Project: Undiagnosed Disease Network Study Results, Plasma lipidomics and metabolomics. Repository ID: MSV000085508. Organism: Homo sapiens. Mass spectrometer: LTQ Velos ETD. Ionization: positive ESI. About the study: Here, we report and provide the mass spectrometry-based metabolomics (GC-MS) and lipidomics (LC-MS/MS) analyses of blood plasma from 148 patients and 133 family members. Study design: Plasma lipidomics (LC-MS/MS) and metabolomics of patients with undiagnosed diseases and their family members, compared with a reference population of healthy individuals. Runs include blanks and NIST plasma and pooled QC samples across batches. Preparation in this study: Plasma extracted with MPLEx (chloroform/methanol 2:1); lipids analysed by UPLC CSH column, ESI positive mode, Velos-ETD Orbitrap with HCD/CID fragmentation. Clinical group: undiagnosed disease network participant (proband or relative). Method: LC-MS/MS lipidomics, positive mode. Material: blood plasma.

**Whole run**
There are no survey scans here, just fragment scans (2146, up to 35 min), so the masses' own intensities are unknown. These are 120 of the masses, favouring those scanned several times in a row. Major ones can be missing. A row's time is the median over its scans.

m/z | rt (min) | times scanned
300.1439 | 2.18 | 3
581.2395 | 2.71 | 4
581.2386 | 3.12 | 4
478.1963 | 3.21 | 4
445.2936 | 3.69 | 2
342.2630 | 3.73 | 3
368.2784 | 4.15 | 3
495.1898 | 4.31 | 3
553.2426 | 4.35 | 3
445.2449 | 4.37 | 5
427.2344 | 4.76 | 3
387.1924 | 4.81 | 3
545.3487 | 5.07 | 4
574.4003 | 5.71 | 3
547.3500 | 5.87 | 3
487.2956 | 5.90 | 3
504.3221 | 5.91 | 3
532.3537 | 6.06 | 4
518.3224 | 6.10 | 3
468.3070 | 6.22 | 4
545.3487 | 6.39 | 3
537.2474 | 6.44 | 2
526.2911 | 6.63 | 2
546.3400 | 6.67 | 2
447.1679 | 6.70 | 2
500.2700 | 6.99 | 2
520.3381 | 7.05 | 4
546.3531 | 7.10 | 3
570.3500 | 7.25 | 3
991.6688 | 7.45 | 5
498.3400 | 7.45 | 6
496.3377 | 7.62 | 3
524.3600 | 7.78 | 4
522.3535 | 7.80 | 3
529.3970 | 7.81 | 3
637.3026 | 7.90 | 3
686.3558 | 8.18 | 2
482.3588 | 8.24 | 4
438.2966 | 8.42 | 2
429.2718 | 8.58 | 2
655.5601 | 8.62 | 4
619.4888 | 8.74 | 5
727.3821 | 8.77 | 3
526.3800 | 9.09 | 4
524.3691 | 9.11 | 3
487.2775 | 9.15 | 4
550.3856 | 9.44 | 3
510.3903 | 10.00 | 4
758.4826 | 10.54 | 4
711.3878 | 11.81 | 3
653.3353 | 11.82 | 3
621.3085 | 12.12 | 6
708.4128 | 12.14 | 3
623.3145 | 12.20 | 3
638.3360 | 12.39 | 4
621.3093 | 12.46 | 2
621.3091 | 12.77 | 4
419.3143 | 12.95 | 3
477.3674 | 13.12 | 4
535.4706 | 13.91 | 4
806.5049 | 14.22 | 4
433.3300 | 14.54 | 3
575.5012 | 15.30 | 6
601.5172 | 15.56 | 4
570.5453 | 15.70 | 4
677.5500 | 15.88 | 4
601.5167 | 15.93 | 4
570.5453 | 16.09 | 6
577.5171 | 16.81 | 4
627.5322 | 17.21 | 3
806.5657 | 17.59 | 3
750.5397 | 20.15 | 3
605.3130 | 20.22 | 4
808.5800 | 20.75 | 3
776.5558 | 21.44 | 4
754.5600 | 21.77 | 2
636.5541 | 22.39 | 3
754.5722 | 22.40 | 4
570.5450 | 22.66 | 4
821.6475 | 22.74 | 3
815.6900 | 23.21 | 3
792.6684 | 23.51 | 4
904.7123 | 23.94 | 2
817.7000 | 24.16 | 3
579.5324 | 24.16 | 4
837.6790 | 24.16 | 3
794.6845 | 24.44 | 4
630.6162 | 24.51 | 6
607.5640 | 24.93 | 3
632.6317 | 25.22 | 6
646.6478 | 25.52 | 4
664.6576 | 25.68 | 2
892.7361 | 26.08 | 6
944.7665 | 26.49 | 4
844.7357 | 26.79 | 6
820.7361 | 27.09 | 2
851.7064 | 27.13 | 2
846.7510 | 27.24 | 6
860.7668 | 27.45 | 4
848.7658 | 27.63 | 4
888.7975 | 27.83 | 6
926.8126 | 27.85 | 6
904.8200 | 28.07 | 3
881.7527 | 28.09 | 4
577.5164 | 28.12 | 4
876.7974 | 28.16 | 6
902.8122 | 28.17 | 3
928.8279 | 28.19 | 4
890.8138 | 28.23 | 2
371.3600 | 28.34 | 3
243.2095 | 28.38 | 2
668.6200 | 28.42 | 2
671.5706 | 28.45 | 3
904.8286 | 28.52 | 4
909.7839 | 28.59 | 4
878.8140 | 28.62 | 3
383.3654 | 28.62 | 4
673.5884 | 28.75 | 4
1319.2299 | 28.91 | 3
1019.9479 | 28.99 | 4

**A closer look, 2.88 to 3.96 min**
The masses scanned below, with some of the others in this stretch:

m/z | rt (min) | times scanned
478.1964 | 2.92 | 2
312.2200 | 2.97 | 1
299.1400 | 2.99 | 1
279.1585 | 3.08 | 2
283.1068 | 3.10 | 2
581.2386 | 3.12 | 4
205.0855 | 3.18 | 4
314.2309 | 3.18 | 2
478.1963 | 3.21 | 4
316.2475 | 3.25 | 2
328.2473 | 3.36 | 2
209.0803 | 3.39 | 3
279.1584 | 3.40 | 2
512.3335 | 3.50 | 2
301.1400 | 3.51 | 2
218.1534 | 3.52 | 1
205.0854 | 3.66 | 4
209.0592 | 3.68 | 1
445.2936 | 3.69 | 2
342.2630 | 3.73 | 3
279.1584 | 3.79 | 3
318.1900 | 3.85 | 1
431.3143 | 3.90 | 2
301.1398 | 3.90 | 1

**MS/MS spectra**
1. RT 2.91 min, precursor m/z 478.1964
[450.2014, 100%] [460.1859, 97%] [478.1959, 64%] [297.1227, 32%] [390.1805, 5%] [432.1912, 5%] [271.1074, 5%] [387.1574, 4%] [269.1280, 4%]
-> The ion is C26H28N3O6+. Likely class: Tetrapyrroles and derivatives.
Peaks:
478.1959 = C26H28N3O6+ (precursor)
460.1859 = C26H26N3O5+ (loss of H2O)
450.2014 = C25H28N3O5+ (loss of CO)
432.1912 = C25H26N3O4+ (loss of CH2O2)
390.1805 = C23H24N3O3+ (loss of C3H4O3)
387.1574 = C25H23O4+ (loss of CH5N3O2)
297.1227 = C17H17N2O3+
271.1074 = C15H15N2O3+
269.1280 = C16H17N2O2+
Structure candidates for C26H27N3O6 [M+H]+, most likely first:
C=CC1=C(C)C(=O)N=C1C=c1[nH]c(=Cc2[nH]c(C=O)c(C)c2CCC(=O)O)c(CCC(=O)O)c1C (in silico): 0.06
C=CC1=C(C)C(C=c2[nH]c(=Cc3[nH]c(C=O)c(C)c3CCC(=O)O)c(CCC(=O)O)c2C)=NC1=O (in silico): 0.06
not listed: 0.88

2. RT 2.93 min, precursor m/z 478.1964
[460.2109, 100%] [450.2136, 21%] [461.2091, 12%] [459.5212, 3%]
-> The ion is C26H28N3O6+. This scan alone may not settle the call. Much of the strong signal is not assigned to this ion.

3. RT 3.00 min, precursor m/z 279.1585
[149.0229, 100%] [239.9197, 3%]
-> Ion C16H23O4+, likely [M+H]+ of C16H22O4; structure open. Likely class: Benzene and substituted derivatives.
Peaks:
149.0229 = C8H5O3+
Structure candidates for C16H22O4 [M+H]+, most likely first:
Dibutyl phthalate, CCCCOC(=O)c1ccccc1C(=O)OCCCC: 0.32
Octyl hydrogen phthalate, CCCCCCCCOC(=O)c1ccccc1C(=O)O: 0.04
Diisobutyl phthalate, CC(C)COC(=O)c1ccccc1C(=O)OCC(C)C: 0.04
not listed: 0.60

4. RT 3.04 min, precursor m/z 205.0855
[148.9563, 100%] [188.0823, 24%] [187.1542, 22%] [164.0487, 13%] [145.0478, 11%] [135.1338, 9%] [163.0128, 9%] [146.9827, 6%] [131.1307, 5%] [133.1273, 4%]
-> Ion formula probably C12H13O3+. This scan alone may not settle the call. Much of the strong signal is not assigned to this ion.

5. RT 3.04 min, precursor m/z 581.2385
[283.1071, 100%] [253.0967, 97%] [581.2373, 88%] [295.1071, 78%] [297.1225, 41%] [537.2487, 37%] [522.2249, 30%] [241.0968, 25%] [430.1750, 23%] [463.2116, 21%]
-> Ion C33H33N4O6+, likely [M+H]+ of C33H32N4O6; structure open. Likely class: Tetrapyrroles and derivatives.
Peaks:
581.2373 = C33H33N4O6+ (precursor)
537.2487 = C32H33N4O4+ (loss of CO2)
430.1750 = C25H24N3O4+
297.1225 = C17H17N2O3+
295.1071 = C17H15N2O3+
283.1071 = C16H15N2O3+
253.0967 = C15H13N2O2+
241.0968 = C14H13N2O2+
Structure candidates for C33H32N4O6 [M+H]+, most likely first:
C#CC1=C(C)C(=O)NC1=Cc1[nH]c(C=C2N=C(C=C3NC(=O)C(C=C)=C3C)C(C)=C2CCC(=O)O)c(CCC(=O)O)c1C (in silico): 0.07
C=CC1=C(C)C(=Cc2[nH]c(C=C3NC(=O)C(C=CC(=O)O)=C3C)c(C)c2C=C)N=C1C=C1NC(=O)C(CCC(=O)O)=C1C (in silico): 0.03
not listed: 0.90

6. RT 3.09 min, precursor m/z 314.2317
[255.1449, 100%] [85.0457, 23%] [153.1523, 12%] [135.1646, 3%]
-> Ion formula probably C17H32NO4+.

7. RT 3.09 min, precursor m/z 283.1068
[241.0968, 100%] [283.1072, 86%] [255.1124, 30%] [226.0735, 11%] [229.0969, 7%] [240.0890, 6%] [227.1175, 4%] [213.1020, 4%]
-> Ion formula probably C16H15N2O3+. This scan alone may not settle the call.
Peaks:
283.1072 = C16H15N2O3+ (precursor)
255.1124 = C15H15N2O2+ (loss of CO)
241.0968 = C14H13N2O2+ (loss of C2H2O)
229.0969 = C13H13N2O2+ (loss of C3H2O)
227.1175 = C14H15N2O+ (loss of C2O2)
226.0735 = C13H10N2O2+•

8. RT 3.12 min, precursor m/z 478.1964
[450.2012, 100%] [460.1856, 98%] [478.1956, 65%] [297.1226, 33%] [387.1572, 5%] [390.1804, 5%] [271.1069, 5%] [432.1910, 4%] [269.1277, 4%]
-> The ion is C26H28N3O6+. Likely class: Tetrapyrroles and derivatives.
Peaks:
478.1956 = C26H28N3O6+ (precursor)
460.1856 = C26H26N3O5+ (loss of H2O)
450.2012 = C25H28N3O5+ (loss of CO)
432.1910 = C25H26N3O4+ (loss of CH2O2)
390.1804 = C23H24N3O3+ (loss of C3H4O3)
387.1572 = C25H23O4+ (loss of CH5N3O2)
297.1226 = C17H17N2O3+
271.1069 = C15H15N2O3+
269.1277 = C16H17N2O2+
Structure candidates for C26H27N3O6 [M+H]+, most likely first:
C=CC1=C(C)C(=O)N=C1C=c1[nH]c(=Cc2[nH]c(C=O)c(C)c2CCC(=O)O)c(CCC(=O)O)c1C (in silico): 0.06
C=CC1=C(C)C(C=c2[nH]c(=Cc3[nH]c(C=O)c(C)c3CCC(=O)O)c(CCC(=O)O)c2C)=NC1=O (in silico): 0.06
not listed: 0.88

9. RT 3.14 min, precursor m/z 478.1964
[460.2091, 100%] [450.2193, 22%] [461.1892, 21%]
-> The ion is C26H28N3O6+. This scan alone may not settle the call. Much of the strong signal is not assigned to this ion.

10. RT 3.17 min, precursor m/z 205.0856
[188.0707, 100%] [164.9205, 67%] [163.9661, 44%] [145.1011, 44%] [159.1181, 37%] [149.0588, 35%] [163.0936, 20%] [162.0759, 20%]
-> Ion formula probably C12H13O3+. This scan alone may not settle the call.

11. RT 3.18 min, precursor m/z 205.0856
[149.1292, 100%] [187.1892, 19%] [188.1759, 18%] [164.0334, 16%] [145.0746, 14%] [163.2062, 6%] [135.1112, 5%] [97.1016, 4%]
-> Ion formula probably C12H13O3+. This scan alone may not settle the call. Much of the strong signal is not assigned to this ion.

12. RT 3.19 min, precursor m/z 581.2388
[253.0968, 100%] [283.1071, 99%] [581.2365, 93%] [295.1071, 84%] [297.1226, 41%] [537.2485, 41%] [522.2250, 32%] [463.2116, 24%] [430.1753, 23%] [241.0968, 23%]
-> Ion C33H33N4O6+, likely [M+H]+ of C33H32N4O6; structure open. Likely class: Tetrapyrroles and derivatives.
Peaks:
581.2365 = C33H33N4O6+ (precursor)
537.2485 = C32H33N4O4+ (loss of CO2)
430.1753 = C25H24N3O4+
297.1226 = C17H17N2O3+
295.1071 = C17H15N2O3+
283.1071 = C16H15N2O3+
253.0968 = C15H13N2O2+
241.0968 = C14H13N2O2+
Structure candidates for C33H32N4O6 [M+H]+, most likely first:
C#CC1=C(C)C(=O)NC1=Cc1[nH]c(C=C2N=C(C=C3NC(=O)C(C=C)=C3C)C(C)=C2CCC(=O)O)c(CCC(=O)O)c1C (in silico): 0.07
C=CC1=C(C)C(=Cc2[nH]c(C=C3NC(=O)C(C=CC(=O)O)=C3C)c(C)c2C=C)N=C1C=C1NC(=O)C(CCC(=O)O)=C1C (in silico): 0.03
not listed: 0.90

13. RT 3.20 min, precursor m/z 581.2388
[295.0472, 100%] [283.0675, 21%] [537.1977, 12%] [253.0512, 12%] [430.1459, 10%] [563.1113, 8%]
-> Ion formula probably C33H33N4O6+. This scan alone may not settle the call.
Peaks:
295.0472 = C16H9NO5+•
283.0675 = C10H11N4O6+

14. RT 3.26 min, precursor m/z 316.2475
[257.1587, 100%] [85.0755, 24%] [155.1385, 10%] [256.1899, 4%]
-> Ion formula probably C17H34NO4+. This scan alone may not settle the call. Much of the strong signal is not assigned to this ion.

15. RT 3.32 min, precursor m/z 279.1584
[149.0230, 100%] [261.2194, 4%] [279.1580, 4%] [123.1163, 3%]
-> [M+H]+ of C16H22O4; a weak lead is Dibutyl phthalate, CCCCOC(=O)c1ccccc1C(=O)OCCCC or something close to it. Likely class: Benzene and substituted derivatives.
Peaks:
279.1580 = C16H23O4+ (precursor)
149.0230 = C8H5O3+

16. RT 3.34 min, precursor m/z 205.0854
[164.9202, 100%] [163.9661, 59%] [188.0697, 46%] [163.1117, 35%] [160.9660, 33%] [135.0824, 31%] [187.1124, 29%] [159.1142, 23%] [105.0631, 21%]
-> Ion formula probably C12H13O3+. This scan alone may not settle the call.

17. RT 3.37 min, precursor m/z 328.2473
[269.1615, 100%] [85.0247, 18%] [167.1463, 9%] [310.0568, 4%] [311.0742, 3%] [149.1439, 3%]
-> Ion formula probably C18H34NO4+.

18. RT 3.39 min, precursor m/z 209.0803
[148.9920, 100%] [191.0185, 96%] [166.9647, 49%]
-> Ion formula probably C11H13O4+. This scan alone may not settle the call. Much of the strong signal is not assigned to this ion.

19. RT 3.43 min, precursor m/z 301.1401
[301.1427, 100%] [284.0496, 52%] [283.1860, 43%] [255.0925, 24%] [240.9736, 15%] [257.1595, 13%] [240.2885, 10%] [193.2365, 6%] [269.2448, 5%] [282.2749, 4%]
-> Ion formula probably C16H22NaO4+. This scan alone may not settle the call.

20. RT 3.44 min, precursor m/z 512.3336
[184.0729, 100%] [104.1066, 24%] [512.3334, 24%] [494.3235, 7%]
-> Tentatively the lipid LPC 16:0;O (C24H50NO8P, [M+H]+).
Peaks:
512.3334 = C24H51NO8P+ (precursor)
494.3235 = C24H49NO7P+ (loss of H2O)
184.0729 = C5H15NO4P+
104.1066 = C5H14NO+

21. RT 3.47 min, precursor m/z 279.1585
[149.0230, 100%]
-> [M+H]+ of C16H22O4; a weak lead is Dibutyl phthalate, CCCCOC(=O)c1ccccc1C(=O)OCCCC or something close to it. Likely class: Benzene and substituted derivatives.
Peaks:
149.0230 = C8H5O3+

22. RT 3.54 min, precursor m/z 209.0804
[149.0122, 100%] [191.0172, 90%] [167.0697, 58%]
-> Ion formula probably C11H13O4+. This scan alone may not settle the call. Much of the strong signal is not assigned to this ion.

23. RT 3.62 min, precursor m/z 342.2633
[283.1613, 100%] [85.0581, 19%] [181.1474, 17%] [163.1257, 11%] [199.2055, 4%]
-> Ion formula probably C19H36NO4+. This scan alone may not settle the call. Much of the strong signal is not assigned to this ion.

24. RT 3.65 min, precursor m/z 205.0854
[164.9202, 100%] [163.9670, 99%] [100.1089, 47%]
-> Ion formula probably C12H13O3+. This scan alone may not settle the call.

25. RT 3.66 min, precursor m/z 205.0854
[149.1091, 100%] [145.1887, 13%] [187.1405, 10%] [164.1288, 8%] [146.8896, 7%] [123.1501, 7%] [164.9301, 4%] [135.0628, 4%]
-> Ion formula probably C12H13O3+. This scan alone may not settle the call. Much of the strong signal is not assigned to this ion.

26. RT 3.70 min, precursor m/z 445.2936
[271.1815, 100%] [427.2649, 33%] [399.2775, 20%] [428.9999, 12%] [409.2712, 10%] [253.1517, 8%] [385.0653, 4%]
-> The ion is C27H41O5+. This scan alone may not settle the call. Much of the strong signal is not assigned to this ion.

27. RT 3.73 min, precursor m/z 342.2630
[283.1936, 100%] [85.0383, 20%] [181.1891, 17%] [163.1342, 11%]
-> The ion is C19H36NO4+. This scan alone may not settle the call. Much of the strong signal is not assigned to this ion.

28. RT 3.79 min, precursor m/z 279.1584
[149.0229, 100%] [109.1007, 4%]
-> [M+H]+ of C16H22O4; a weak lead is Dibutyl phthalate, CCCCOC(=O)c1ccccc1C(=O)OCCCC or something close to it. Likely class: Benzene and substituted derivatives.
Peaks:
149.0229 = C8H5O3+

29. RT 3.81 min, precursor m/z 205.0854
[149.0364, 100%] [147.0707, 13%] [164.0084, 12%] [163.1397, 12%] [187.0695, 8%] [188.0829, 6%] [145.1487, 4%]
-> The ion is C12H13O3+. This scan alone may not settle the call. Much of the strong signal is not assigned to this ion.

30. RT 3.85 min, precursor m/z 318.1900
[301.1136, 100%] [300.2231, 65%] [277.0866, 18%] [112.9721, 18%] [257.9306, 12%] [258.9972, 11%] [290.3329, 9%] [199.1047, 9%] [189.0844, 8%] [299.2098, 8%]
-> Ion formula probably C15H28NO6+. This scan alone may not settle the call. Much of the strong signal is not assigned to this ion.

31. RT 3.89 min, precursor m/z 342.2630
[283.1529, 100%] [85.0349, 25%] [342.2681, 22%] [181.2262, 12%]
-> The ion is C19H36NO4+. This scan alone may not settle the call. Much of the strong signal is not assigned to this ion.

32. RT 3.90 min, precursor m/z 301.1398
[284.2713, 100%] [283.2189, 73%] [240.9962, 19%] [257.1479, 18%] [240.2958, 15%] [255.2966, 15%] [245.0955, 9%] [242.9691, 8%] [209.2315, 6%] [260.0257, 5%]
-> The ion is C16H22NaO4+. This ion alone may not settle the call.

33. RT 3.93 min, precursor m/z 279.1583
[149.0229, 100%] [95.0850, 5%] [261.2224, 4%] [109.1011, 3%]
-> [M+H]+ of C16H22O4; a weak lead is Dibutyl phthalate, CCCCOC(=O)c1ccccc1C(=O)OCCCC or something close to it. Likely class: Benzene and substituted derivatives.
Peaks:
149.0229 = C8H5O3+
95.0850 = C7H11+

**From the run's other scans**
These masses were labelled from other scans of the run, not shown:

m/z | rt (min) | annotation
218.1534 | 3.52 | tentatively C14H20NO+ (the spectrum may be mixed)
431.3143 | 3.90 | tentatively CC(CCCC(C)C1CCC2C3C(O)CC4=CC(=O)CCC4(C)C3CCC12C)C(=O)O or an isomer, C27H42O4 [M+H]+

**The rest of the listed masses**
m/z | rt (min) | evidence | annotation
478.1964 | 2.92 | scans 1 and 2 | C26H28N3O6+
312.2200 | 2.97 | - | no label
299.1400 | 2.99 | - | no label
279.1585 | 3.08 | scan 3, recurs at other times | probably C16H22O4 [M+H]+ (perhaps background, or a peak's tail)
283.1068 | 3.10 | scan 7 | tentatively C16H15N2O3+
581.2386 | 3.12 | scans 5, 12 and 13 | probably C33H32N4O6 [M+H]+
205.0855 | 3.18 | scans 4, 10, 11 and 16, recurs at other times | tentatively C12H13O3+ (the spectrum may be mixed) (perhaps background, or a peak's tail)
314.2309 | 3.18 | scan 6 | tentatively C17H32NO4+
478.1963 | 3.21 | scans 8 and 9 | C26H28N3O6+
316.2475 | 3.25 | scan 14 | tentatively C17H34NO4+ (the spectrum may be mixed)
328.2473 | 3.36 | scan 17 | tentatively C18H34NO4+
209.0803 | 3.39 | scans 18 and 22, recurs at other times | tentatively C11H13O4+ (the spectrum may be mixed) (perhaps background, or a peak's tail)
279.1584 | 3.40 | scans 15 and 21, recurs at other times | tentatively Dibutyl phthalate or an isomer, C16H22O4 [M+H]+, usually a lab contaminant (perhaps background, or a peak's tail)
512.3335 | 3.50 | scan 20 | tentatively LPC 16:0;O, C24H50NO8P [M+H]+
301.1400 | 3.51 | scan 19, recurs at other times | tentatively C16H22NaO4+ (perhaps background, or a peak's tail)
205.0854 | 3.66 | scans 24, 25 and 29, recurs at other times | tentatively C12H13O3+ (perhaps background, or a peak's tail)
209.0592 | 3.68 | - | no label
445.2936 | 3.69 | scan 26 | probably C27H41O5+ (the spectrum may be mixed)
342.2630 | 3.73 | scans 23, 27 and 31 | tentatively C19H36NO4+ (the spectrum may be mixed)
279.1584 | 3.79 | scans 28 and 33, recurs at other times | tentatively Dibutyl phthalate or an isomer, C16H22O4 [M+H]+, usually a lab contaminant (perhaps background, or a peak's tail)
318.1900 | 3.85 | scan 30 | tentatively C15H28NO6+ (the spectrum may be mixed)
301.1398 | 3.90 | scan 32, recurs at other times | probably C16H22NaO4+ (perhaps background, or a peak's tail)